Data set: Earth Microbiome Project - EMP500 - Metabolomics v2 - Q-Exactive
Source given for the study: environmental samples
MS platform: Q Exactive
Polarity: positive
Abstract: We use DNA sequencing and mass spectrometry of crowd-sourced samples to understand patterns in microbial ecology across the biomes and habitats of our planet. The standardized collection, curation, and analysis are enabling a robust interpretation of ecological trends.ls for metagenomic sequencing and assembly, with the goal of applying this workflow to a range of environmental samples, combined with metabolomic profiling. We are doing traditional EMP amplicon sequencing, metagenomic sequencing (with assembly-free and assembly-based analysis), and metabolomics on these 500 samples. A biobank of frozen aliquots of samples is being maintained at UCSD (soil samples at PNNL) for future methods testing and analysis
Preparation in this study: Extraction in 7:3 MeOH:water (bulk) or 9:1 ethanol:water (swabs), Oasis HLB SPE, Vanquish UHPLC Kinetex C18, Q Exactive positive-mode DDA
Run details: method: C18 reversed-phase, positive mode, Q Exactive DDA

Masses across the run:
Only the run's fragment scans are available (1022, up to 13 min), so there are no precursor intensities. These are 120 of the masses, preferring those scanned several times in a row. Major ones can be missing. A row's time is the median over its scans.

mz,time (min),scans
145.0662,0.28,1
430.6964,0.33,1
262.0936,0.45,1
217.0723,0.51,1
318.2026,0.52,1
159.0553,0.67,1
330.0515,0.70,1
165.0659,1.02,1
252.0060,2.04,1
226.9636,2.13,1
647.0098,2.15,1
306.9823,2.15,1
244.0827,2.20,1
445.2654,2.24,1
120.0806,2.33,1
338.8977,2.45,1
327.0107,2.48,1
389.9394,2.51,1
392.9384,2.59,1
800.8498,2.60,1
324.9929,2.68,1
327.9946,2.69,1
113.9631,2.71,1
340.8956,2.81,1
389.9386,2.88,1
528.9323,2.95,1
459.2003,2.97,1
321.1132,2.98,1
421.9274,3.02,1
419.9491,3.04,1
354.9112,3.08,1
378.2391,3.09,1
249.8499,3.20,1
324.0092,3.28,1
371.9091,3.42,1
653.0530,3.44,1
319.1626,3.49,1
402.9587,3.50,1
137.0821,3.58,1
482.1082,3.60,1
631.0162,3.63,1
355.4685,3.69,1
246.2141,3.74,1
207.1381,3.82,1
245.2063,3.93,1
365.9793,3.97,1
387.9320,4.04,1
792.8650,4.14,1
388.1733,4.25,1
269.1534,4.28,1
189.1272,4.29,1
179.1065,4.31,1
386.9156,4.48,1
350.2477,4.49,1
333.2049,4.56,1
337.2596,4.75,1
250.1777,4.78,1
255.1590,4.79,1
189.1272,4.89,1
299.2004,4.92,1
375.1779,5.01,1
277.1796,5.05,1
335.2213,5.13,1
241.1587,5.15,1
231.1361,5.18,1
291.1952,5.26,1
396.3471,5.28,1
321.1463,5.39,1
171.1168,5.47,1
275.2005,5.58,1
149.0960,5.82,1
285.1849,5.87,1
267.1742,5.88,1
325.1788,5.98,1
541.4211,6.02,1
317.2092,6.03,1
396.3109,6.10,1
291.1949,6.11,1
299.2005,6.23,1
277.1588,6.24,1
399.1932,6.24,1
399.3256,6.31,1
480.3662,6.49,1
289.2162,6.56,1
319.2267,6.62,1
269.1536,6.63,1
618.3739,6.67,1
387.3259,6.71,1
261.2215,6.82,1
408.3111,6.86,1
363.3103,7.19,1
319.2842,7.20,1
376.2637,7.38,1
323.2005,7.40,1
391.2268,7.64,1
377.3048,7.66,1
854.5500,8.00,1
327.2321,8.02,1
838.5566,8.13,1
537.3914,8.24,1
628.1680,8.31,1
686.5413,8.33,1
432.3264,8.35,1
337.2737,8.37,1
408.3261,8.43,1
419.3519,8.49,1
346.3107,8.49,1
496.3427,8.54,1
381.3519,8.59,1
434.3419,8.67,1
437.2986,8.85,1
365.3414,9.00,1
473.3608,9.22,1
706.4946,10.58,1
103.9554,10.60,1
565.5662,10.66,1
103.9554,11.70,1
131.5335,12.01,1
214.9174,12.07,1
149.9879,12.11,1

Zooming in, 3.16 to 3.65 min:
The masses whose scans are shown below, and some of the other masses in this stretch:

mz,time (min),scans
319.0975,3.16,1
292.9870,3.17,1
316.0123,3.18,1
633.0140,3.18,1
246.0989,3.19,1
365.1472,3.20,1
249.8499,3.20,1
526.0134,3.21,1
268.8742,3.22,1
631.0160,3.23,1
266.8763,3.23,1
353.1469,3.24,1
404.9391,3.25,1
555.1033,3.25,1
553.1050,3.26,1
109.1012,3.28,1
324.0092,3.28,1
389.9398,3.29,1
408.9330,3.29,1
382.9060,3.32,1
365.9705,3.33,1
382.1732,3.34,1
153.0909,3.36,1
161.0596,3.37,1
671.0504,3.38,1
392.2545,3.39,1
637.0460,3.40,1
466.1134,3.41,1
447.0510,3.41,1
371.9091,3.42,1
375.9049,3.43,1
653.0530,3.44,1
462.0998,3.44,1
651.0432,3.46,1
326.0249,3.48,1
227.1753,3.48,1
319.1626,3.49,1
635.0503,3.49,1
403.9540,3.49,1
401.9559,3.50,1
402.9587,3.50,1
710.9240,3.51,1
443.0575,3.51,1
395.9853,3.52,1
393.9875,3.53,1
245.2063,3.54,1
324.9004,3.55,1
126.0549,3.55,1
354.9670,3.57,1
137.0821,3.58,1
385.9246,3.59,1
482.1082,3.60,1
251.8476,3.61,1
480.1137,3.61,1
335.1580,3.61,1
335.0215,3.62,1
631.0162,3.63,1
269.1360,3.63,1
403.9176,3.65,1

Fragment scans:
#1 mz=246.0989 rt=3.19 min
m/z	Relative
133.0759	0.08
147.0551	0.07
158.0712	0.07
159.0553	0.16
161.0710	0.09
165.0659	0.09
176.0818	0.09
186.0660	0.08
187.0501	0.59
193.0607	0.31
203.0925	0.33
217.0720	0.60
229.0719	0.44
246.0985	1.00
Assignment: Composition C11H12N5O2+; not identified further.
Peak assignments: 133.0759 C8H9N2+ loss of C3H3N3O2; 147.0551 C8H7N2O+ loss of C3H5N3O; 158.0712 C9H8N3+ loss of C2H4N2O2; 159.0553 C9H7N2O+ loss of C2H5N3O; 161.0710 C9H9N2O+ loss of C2H3N3O; 165.0659 C8H9N2O2+ loss of C3H3N3; 176.0818 C9H10N3O+ loss of C2H2N2O; 186.0660 C10H8N3O+ loss of CH4N2O; 187.0501 C10H7N2O2+ loss of CH5N3; 203.0925 C10H11N4O+ loss of HNCO; 217.0720 C10H9N4O2+ loss of CH3N; 229.0719 C11H9N4O2+ loss of NH3; 246.0985 precursor

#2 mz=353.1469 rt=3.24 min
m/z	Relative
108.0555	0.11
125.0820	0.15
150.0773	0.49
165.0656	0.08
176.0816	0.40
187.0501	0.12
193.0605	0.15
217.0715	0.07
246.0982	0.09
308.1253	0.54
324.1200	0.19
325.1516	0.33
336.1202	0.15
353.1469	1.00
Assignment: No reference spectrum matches. Tentative formulas, best first: C16H17N8O2+ 0.41. Losses from the precursor: NH3 to 336.1202, CO to 325.1516, CH3NO to 308.1253. By mass alone: 150.0773 C6H8N5+, 125.0820 C5H9N4+, 108.0555 C5H6N3+.

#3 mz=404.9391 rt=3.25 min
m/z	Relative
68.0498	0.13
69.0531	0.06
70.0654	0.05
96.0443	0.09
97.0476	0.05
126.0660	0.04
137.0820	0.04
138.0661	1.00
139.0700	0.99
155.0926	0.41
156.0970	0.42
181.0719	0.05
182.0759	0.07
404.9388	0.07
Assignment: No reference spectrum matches. Formula: undetermined. By mass alone: 155.0926 C6H11N4O+, 138.0661 C6H8N3O+, 96.0443 C5H6NO+, 70.0654 C4H8N+, 68.0498 C4H6N+.

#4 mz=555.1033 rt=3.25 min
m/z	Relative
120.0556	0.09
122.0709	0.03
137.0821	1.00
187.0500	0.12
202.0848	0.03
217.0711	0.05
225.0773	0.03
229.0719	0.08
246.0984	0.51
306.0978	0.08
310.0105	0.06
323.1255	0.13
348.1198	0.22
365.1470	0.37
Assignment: Tentative composition C22H22BrN10O3+. What was isolated is the M+2 isotope of that ion.

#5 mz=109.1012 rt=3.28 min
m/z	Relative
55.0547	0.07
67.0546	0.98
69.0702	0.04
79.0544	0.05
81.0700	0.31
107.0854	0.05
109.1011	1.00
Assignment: Composition C8H13+; not identified further.
Peak assignments: 55.0547 C4H7+ loss of C4H6; 67.0546 C5H7+ loss of C3H6; 69.0702 C5H9+ loss of C3H4; 79.0544 C6H7+ loss of C2H6; 81.0700 C6H9+ loss of C2H4; 109.1011 precursor

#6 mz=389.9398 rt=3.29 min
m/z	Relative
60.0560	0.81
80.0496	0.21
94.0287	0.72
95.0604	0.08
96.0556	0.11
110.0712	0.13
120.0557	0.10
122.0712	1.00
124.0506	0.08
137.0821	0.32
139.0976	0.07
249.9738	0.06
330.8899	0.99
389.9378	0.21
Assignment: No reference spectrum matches. Formula: undetermined. By mass alone: 139.0976 C6H11N4+, 137.0821 C6H9N4+, 124.0506 C5H6N3O+, 122.0712 C6H8N3+, 120.0557 C6H6N3+, 110.0712 C5H8N3+, 96.0556 C4H6N3+, 95.0604 C5H7N2+, 94.0287 C5H4NO+, 80.0496 C5H6N+.

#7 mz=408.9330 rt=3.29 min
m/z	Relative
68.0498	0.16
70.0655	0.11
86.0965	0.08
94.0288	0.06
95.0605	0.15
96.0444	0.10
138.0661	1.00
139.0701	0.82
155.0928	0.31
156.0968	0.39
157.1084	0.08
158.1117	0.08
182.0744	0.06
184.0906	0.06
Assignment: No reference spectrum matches. Formula: undetermined. By mass alone: 157.1084 C6H13N4O+, 155.0928 C6H11N4O+, 138.0661 C6H8N3O+, 96.0444 C5H6NO+, 95.0605 C5H7N2+, 94.0288 C5H4NO+, 86.0965 C5H12N+, 70.0655 C4H8N+, 68.0498 C4H6N+.

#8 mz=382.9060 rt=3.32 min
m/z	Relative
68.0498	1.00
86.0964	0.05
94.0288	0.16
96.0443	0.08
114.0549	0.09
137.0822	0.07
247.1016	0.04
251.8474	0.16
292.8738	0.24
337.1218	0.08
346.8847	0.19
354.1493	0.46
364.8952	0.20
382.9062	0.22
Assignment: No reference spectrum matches. Formula: undetermined. Losses from the precursor: H2O to 364.8952, 2 H2O to 346.8847. By mass alone: 137.0822 C6H9N4+, 114.0549 C5H8NO2+, 96.0443 C5H6NO+, 94.0288 C5H4NO+, 86.0964 C5H12N+, 68.0498 C4H6N+.

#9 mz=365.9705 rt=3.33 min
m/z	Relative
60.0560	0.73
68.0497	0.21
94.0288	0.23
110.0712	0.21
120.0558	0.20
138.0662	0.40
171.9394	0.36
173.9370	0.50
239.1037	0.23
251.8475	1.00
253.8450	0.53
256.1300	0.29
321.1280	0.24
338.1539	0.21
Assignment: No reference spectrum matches. Formula: undetermined. By mass alone: 138.0662 C6H8N3O+, 120.0558 C6H6N3+, 110.0712 C5H8N3+, 94.0288 C5H4NO+, 68.0497 C4H6N+. Often a marker: 110.0712 (histidine immonium); isomers are possible.

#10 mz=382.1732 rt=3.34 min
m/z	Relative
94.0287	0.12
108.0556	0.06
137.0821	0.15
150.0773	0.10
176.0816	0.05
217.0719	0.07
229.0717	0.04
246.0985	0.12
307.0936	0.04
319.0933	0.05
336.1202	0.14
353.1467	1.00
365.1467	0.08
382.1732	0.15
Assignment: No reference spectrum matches. Tentative formulas, best first: C17H20N9O2+ 0.24; C17H28N5OS2+ 0.20. By mass alone: 150.0773 C6H8N5+, 137.0821 C6H9N4+, 108.0556 C5H6N3+, 94.0287 C5H4NO+.

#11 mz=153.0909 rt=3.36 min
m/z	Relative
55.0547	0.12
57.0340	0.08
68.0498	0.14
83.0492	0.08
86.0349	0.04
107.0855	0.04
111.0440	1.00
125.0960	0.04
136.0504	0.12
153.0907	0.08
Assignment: Composition C9H13O2+; not identified further.
Peak assignments: 55.0547 C4H7+ loss of C5H6O2; 57.0340 C3H5O+ loss of C6H8O; 83.0492 C5H7O+ loss of C4H6O; 111.0440 C6H7O2+ loss of C3H6; 153.0907 precursor

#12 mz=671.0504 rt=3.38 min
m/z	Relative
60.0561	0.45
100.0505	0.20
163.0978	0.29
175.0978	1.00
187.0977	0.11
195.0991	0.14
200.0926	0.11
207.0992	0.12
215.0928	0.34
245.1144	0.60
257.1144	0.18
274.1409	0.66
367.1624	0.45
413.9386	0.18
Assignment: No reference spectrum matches. Formula: undetermined. By mass alone: 163.0978 C8H11N4+, 100.0505 C3H6N3O+.

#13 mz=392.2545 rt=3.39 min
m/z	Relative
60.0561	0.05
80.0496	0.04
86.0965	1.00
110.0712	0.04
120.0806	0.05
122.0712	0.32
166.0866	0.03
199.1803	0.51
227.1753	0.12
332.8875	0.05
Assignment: [M+H]+ of C21H33N3O4; a weak lead is Leu-Leu-Phe, CC(C)CC(N)C(=O)NC(CC(C)C)C(=O)NC(Cc1ccccc1)C(=O)O or something close to it.
Peak assignments: 80.0496 C5H6N+; 86.0965 C5H12N+; 120.0806 C8H10N+; 122.0712 C6H8N3+; 199.1803 C11H23N2O+ loss of C10H11NO3; 227.1753 C12H23N2O2+ loss of C9H11NO2
Chance of each structure for C21H33N3O4 [M+H]+: Leu-Leu-Phe, CC(C)CC(N)C(=O)NC(CC(C)C)C(=O)NC(Cc1ccccc1)C(=O)O, p=0.21; Ile-Leu-Phe, CCC(C)C(N)C(=O)NC(CC(C)C)C(=O)NC(Cc1ccccc1)C(=O)O, p=0.05; Leu-Ile-Phe, CCC(C)C(NC(=O)C(N)CC(C)C)C(=O)NC(Cc1ccccc1)C(=O)O, p=0.05; Ile-Ile-Phe, CCC(C)C(N)C(=O)NC(C(=O)NC(Cc1ccccc1)C(=O)O)C(C)CC, p=0.04; not listed, p=0.65

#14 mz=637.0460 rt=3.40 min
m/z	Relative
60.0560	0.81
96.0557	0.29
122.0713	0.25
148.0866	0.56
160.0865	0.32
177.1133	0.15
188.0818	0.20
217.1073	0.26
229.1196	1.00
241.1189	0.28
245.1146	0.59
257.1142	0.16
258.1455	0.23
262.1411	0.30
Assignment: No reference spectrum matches. Formula: undetermined. By mass alone: 160.0865 C9H10N3+, 148.0866 C8H10N3+, 122.0713 C6H8N3+, 96.0557 C4H6N3+.

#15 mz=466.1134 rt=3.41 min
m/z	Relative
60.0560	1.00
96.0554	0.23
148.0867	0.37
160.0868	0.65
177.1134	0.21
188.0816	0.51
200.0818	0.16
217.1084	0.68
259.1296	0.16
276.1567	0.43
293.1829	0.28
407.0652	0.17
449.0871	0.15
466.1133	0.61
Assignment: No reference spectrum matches. Formula: undetermined. Losses from the precursor: NH3 to 449.0871. By mass alone: 160.0868 C9H10N3+, 148.0867 C8H10N3+, 96.0554 C4H6N3+.

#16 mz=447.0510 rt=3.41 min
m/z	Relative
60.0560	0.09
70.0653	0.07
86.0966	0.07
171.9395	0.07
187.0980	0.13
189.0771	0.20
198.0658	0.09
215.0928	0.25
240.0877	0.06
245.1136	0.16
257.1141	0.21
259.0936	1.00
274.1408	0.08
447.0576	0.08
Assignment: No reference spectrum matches. Formula: undetermined. By mass alone: 86.0966 C5H12N+, 70.0653 C4H8N+.

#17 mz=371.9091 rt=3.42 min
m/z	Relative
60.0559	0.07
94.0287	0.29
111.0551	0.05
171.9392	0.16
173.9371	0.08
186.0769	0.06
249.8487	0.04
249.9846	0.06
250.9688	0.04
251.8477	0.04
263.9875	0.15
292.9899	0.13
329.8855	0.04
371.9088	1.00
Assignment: C10H8Br2N5O+; most likely C10H7Br2N5O as [M+H]+. No structure assigned.
Peak assignments: 94.0287 C5H4NO+; 111.0551 C5H7N2O+; 171.9392 C5H3BrNO+ loss of C5H5BrN4; 186.0769 C9H8N5+ loss of CBr2O; 249.9846 C9H7BrN4+•; 250.9688 C9H6BrN3O+•; 263.9875 C9H7BrN5+ loss of CHBrO; 292.9899 C10H8BrN5O+•; 371.9088 precursor
Chance of each structure for C10H7Br2N5O [M+H]+: Latonduine A, N=c1nc2c(c[nH]1)-c1c([nH]c(Br)c1Br)C(=O)NC2, p=0.39; Nc1ncc2c(n1)-c1c([nH]c(Br)c1Br)C(=O)NC2, p=0.19; not listed, p=0.42

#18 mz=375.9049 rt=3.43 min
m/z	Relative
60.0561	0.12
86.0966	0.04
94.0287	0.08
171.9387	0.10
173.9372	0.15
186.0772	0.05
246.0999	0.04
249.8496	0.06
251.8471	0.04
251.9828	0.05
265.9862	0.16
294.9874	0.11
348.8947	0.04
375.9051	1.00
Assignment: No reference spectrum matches. Formula: undetermined. Losses from the precursor: HCN to 348.8947. By mass alone: 94.0287 C5H4NO+, 86.0966 C5H12N+. Often a marker: 86.0966 (leucine or isoleucine immonium); isomers are possible.

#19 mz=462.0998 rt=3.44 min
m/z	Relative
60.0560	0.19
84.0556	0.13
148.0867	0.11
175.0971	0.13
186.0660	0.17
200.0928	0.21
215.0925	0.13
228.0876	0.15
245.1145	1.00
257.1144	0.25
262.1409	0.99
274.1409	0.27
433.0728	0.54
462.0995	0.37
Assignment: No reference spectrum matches. Formula: undetermined. By mass alone: 148.0867 C8H10N3+, 84.0556 C3H6N3+.

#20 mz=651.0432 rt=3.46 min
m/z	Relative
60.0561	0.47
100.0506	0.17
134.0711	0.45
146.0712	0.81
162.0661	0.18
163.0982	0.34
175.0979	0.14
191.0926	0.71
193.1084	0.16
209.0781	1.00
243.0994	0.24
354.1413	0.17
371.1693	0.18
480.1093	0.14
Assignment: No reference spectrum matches. Formula: undetermined. By mass alone: 163.0982 C8H11N4+, 146.0712 C8H8N3+, 134.0711 C7H8N3+, 100.0506 C3H6N3O+.

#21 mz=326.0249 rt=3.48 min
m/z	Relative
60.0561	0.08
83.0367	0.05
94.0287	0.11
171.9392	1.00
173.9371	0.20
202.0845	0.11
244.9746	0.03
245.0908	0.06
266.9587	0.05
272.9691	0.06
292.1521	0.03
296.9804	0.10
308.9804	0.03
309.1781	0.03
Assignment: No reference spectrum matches. Formula: undetermined. By mass alone: 94.0287 C5H4NO+.

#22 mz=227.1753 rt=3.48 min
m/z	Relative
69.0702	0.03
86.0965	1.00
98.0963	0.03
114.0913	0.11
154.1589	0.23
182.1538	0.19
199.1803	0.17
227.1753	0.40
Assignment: Composition C12H23N2O2+; not identified further. Class: Carboxylic acids and derivatives.
Peak assignments: 86.0965 C5H12N+ loss of C7H11NO2; 114.0913 C6H12NO+ loss of C6H11NO; 154.1589 C10H20N+ loss of C2H3NO2; 182.1538 C11H20NO+ loss of CH3NO; 199.1803 C11H23N2O+ loss of CO; 227.1753 precursor

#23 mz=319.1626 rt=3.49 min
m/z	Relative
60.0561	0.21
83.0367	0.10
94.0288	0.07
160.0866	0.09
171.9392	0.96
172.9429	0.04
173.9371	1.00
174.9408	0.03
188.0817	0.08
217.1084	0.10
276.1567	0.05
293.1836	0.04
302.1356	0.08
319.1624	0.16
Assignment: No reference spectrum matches. Formula: undetermined. By mass alone: 160.0866 C9H10N3+, 94.0288 C5H4NO+.

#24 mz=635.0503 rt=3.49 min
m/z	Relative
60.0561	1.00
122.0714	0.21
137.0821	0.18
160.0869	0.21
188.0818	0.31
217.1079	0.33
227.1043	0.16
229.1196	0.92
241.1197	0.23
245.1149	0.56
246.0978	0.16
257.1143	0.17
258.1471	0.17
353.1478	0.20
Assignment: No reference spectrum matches. Formula: undetermined. By mass alone: 160.0869 C9H10N3+, 137.0821 C6H9N4+, 122.0714 C6H8N3+.

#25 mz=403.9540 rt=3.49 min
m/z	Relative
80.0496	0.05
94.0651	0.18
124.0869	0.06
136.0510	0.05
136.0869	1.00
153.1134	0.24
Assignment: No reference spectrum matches. Formula: undetermined. By mass alone: 153.1134 C7H13N4+, 136.0869 C7H10N3+, 124.0869 C6H10N3+, 94.0651 C6H8N+.

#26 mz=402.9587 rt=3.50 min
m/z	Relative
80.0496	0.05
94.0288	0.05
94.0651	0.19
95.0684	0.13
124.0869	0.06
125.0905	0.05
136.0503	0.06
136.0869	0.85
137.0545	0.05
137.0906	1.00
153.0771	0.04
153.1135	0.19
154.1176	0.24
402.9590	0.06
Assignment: Tentative composition C12H14Br2N5O+. What was isolated is the M+1 isotope of that ion.

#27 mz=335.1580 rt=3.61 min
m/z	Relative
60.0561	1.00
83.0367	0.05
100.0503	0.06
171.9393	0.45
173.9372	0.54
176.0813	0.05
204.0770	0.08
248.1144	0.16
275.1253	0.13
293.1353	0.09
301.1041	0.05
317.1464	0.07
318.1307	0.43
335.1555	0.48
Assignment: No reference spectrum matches. Formula: undetermined. Losses from the precursor: NH3 to 318.1307. By mass alone: 100.0503 C3H6N3O+.

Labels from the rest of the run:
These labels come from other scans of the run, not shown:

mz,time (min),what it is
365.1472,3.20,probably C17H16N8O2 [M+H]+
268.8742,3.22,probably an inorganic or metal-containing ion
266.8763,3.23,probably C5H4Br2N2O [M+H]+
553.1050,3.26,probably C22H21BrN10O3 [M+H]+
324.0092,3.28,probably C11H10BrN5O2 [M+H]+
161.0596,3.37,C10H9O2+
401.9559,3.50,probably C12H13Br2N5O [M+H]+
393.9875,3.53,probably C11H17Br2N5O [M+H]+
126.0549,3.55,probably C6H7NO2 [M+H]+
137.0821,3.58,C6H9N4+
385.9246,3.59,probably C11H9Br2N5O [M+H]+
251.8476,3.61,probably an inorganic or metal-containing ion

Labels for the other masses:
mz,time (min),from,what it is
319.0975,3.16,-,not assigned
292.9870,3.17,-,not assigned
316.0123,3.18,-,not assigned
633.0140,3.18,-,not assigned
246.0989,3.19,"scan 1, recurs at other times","C11H12N5O2+ (perhaps background, or a peak's tail)"
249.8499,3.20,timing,probably [M+H-NH3]+ of the molecule that gives 266.8763 (C5H4Br2N2O)
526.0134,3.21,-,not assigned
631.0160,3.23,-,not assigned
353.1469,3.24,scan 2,not assigned
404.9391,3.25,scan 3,not assigned
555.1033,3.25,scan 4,perhaps an isotope peak of C22H22BrN10O3+
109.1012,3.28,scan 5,C8H13+
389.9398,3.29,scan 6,not assigned
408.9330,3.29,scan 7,not assigned
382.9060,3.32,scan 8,not assigned
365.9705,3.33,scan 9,not assigned
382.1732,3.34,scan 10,not assigned
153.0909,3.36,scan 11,C9H13O2+
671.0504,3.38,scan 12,not assigned
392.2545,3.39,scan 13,"tentatively Leu-Leu-Phe or an isomer, C21H33N3O4 [M+H]+"
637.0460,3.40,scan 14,not assigned
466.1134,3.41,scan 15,not assigned
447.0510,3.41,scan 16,not assigned
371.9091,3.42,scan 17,probably C10H7Br2N5O [M+H]+
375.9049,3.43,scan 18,not assigned
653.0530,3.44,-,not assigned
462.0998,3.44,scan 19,not assigned
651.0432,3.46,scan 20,not assigned
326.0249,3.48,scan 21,not assigned
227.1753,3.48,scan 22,C12H23N2O2+
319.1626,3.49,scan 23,not assigned
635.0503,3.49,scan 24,not assigned
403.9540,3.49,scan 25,not assigned
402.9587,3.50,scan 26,perhaps an isotope peak of C12H14Br2N5O+
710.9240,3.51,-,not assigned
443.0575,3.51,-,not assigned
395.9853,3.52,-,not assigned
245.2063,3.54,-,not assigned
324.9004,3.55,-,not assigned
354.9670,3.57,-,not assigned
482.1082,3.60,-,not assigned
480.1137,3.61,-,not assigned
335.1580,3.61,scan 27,not assigned
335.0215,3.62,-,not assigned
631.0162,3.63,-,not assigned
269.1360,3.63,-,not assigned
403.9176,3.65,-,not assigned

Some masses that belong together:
- At 3.23 min, 2 masses probably come from one molecule, C5H4Br2N2O: 266.8763 [M+H]+ and 249.8499 [M+H-NH3]+.